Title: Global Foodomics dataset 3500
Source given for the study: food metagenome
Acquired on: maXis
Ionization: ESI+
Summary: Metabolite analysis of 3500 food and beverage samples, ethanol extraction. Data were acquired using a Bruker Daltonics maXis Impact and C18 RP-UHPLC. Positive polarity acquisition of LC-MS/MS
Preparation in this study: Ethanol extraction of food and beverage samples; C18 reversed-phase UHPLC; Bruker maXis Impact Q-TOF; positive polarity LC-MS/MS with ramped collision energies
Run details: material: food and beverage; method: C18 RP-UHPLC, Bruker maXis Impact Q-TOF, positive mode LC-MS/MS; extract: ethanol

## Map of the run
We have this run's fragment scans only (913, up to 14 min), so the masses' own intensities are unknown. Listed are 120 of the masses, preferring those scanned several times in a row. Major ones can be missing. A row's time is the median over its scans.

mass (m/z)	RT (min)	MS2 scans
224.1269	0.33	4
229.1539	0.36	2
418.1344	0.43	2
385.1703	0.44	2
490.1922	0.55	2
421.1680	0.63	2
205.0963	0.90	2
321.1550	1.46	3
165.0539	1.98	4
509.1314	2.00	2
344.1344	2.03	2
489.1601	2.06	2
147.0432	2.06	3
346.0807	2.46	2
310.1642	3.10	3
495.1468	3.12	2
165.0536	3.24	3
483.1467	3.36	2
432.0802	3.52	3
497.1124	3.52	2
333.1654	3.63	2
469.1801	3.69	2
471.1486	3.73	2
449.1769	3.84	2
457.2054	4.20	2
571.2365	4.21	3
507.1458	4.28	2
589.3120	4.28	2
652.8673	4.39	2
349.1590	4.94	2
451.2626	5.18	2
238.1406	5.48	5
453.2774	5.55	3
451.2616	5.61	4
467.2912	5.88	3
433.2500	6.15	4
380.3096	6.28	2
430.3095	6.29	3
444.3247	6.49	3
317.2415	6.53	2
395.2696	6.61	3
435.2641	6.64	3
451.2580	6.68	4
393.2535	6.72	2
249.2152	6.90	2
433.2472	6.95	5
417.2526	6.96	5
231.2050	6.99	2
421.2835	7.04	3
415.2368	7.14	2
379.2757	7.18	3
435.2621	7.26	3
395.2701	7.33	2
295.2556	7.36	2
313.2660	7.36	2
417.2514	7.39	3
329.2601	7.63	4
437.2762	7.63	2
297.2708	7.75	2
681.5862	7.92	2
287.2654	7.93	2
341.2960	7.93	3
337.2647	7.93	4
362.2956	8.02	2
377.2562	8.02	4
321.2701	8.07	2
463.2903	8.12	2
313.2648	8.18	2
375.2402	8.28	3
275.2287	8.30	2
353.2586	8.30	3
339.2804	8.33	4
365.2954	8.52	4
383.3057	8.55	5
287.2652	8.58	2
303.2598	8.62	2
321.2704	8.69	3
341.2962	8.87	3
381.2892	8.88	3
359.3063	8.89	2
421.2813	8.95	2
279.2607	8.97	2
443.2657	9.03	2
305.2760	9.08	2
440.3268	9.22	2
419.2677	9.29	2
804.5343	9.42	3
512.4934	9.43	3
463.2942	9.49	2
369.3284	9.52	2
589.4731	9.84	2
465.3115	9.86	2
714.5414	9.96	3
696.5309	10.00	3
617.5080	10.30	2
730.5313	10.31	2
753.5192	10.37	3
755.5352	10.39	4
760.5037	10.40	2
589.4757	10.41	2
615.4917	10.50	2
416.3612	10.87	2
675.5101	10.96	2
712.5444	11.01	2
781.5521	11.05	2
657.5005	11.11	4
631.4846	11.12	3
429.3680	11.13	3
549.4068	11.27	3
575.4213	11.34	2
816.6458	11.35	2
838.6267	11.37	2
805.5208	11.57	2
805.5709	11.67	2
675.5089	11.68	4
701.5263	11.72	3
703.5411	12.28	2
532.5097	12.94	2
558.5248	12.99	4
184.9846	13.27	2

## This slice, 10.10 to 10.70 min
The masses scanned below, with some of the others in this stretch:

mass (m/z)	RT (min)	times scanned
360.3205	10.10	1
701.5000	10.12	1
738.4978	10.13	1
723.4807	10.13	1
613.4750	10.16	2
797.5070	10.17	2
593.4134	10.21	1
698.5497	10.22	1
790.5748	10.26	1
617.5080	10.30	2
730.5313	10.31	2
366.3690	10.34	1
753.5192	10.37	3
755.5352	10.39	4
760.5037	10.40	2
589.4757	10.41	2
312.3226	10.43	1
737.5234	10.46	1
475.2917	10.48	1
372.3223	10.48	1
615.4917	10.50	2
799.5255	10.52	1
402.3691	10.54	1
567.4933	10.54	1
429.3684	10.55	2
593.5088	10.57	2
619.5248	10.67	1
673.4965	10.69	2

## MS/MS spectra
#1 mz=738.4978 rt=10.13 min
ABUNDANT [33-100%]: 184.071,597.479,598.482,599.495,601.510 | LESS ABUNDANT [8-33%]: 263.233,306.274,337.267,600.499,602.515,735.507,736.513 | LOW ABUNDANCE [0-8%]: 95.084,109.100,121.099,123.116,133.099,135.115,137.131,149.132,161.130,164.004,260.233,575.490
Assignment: Best ion formula, uncertain: C41H71NO8P+. The selected precursor is its M+2 isotope peak.

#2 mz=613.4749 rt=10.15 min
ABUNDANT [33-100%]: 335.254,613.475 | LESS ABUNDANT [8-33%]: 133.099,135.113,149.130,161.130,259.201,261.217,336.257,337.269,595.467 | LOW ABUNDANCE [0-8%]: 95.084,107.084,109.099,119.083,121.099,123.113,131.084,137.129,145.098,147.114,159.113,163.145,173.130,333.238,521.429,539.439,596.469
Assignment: Low-mass fragments fit 107.084 C8H11+.

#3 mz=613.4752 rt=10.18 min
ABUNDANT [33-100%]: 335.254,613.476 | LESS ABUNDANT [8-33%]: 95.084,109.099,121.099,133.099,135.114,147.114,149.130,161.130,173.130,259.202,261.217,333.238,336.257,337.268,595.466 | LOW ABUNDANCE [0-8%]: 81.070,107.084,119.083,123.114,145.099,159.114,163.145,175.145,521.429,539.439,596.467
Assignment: Low-mass fragments fit 95.084 C7H11+, 81.070 C6H9+.

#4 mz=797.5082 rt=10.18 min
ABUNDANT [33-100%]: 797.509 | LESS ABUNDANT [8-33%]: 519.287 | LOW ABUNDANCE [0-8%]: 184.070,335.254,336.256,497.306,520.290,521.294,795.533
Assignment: Best ion formula, uncertain: C45H75NaO8P+. This ion alone may not settle the call.

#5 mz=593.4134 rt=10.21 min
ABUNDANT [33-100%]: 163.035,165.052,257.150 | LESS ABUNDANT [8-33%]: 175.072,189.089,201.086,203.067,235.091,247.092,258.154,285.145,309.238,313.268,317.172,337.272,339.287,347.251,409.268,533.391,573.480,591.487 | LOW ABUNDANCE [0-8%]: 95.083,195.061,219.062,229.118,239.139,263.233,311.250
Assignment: Mass differences fit C2H4O2 to 533.391.

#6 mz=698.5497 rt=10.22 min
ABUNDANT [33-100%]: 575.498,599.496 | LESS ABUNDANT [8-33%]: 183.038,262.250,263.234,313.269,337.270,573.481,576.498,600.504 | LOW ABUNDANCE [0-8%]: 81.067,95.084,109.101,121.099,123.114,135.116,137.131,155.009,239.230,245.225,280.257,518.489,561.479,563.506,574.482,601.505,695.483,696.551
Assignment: Low-mass fragments fit 135.116 C10H15+, 109.101 C8H13+.

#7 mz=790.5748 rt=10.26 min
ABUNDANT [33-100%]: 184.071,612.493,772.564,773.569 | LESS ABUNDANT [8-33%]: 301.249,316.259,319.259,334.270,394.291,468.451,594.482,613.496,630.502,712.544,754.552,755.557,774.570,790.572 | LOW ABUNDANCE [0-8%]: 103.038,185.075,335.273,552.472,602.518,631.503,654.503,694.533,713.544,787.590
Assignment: Best ion formula, uncertain: C44H82NNaO7P+. Likely class: Glycerophospholipids. This scan alone may not settle the call.
Peak formulas, by exact mass: 790.572: C44H82NNaO7P+ precursor; 773.569: C44H81NNaO6P+•; 319.259: C19H36NaO2+; 316.259: C19H35NNaO+; 103.038: C4H7O3+

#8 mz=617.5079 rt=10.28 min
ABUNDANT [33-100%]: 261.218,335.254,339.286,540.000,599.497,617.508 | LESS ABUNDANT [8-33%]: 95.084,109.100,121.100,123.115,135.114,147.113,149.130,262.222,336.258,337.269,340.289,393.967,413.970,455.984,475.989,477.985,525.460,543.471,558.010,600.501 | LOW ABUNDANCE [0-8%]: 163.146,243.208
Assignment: Low-mass fragments fit 123.115 C9H15+, 121.100 C9H13+, 109.100 C8H13+, 95.084 C7H11+.

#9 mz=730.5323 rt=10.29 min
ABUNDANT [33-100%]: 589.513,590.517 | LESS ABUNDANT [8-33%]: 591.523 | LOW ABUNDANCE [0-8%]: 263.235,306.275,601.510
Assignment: The ion is C40H77NO8P+.
Peak formulas, by exact mass: 589.513: C38H69O4+ loss of C2H8NO4P; 263.235: C18H31O+

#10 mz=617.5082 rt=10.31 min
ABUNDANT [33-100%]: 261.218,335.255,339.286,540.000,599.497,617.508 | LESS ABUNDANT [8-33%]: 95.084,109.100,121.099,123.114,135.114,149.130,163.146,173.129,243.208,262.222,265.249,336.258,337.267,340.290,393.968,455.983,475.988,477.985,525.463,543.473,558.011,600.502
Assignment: Low-mass fragments fit 95.084 C7H11+.

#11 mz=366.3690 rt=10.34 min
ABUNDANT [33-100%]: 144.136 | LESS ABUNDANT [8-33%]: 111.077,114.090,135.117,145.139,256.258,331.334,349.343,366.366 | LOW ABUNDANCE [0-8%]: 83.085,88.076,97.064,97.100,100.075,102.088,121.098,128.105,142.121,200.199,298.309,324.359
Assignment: Low-mass fragments fit 135.117 C10H15+, 100.075 C5H10NO+, 97.100 C7H13+, 83.085 C6H11+.

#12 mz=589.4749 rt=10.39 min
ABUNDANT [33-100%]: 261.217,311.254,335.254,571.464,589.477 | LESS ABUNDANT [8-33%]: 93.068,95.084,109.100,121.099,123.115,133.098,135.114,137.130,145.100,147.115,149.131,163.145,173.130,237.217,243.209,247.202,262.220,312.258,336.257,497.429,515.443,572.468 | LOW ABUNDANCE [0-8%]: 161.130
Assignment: Low-mass fragments fit 145.100 C11H13+, 109.100 C8H13+, 95.084 C7H11+.

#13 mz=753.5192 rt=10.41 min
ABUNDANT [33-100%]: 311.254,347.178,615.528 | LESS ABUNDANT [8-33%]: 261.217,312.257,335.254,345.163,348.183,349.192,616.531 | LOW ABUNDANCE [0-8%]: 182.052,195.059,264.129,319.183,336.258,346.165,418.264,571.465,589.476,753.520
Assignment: Tentative formulas, best first: C41H74N2O8P+ 0.08.

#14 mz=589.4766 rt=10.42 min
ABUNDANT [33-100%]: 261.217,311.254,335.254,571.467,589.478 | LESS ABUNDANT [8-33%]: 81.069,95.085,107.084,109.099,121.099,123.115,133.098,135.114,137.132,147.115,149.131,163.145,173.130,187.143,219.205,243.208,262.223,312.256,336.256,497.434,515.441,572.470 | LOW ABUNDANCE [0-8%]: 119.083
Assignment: Low-mass fragments fit 149.131 C11H17+, 137.132 C10H17+, 95.085 C7H11+, 81.069 C6H9+.

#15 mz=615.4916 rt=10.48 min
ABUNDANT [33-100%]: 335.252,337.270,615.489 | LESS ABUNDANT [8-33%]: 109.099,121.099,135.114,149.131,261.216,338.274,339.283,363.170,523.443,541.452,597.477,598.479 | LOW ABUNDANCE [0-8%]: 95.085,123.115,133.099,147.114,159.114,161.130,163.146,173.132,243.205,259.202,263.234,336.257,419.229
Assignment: Mass differences fit H2O to 597.477. Low-mass fragments fit 173.132 C13H17+, 163.146 C12H19+, 95.085 C7H11+.

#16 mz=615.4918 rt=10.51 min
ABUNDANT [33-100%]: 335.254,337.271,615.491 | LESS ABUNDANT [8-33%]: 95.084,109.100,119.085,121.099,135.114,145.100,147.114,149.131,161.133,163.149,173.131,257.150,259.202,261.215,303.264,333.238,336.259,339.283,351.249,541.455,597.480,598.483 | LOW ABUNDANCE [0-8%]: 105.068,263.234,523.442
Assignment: Best ion formula, uncertain: C37H68NaO5+. This ion alone may not settle the call.
Peak formulas, by exact mass: 615.491: C37H68NaO5+ precursor; 597.480: C37H66NaO4+ loss of H2O; 541.455: C34H62NaO3+ loss of C3H6O2; 339.283: C19H40NaO3+; 335.254: C19H36NaO3+; 333.238: C19H34NaO3+; 303.264: C19H36NaO+; 259.202: C16H28NaO+; 257.150: C15H22NaO2+; 173.131: C13H17+; 149.131: C11H17+; 145.100: C11H13+; 119.085: C9H11+; 109.100: C8H13+; 105.068: C8H9+; 95.084: C7H11+

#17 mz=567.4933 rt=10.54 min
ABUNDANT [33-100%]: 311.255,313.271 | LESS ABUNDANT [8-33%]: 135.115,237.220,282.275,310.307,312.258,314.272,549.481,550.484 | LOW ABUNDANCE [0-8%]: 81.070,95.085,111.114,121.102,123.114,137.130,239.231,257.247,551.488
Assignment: Mass differences fit H2O to 549.481. Low-mass fragments fit 95.085 C7H11+.

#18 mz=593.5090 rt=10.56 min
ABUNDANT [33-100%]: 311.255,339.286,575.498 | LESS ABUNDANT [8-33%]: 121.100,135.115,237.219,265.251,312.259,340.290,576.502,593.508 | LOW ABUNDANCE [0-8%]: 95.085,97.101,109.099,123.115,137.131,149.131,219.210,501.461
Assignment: Low-mass fragments fit 149.131 C11H17+, 121.100 C9H13+, 95.085 C7H11+.

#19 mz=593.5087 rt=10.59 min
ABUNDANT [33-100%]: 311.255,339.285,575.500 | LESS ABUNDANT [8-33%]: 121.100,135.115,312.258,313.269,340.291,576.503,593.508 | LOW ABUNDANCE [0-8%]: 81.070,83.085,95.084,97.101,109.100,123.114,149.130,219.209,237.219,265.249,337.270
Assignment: Low-mass fragments fit 121.100 C9H13+, 97.101 C7H13+, 95.084 C7H11+.

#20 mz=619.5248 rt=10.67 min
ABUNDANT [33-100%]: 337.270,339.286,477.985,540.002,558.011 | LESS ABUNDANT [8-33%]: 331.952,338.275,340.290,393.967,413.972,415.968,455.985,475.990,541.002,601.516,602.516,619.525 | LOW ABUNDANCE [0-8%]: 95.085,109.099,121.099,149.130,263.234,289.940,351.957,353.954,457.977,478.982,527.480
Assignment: Best ion formula, uncertain: C39H71O5+. Much of the strong signal is not assigned to this ion.

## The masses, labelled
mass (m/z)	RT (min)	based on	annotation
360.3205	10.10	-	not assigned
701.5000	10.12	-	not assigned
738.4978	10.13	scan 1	perhaps an isotope peak of C41H71NO8P+
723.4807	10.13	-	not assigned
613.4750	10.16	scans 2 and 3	not assigned
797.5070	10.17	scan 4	tentatively C45H75NaO8P+
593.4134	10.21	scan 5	not assigned
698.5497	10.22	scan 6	not assigned
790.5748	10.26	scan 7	tentatively C44H82NNaO7P+
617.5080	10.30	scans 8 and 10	not assigned
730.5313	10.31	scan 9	C40H77NO8P+
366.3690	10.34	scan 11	not assigned
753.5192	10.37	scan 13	not assigned
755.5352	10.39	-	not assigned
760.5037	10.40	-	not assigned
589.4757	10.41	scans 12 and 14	not assigned
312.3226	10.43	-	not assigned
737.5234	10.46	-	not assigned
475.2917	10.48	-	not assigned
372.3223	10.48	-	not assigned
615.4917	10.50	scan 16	tentatively C37H68NaO5+
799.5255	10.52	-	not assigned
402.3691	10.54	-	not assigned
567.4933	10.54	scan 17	not assigned
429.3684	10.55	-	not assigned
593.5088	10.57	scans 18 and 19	not assigned
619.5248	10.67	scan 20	tentatively C39H71O5+ (the spectrum may be mixed)
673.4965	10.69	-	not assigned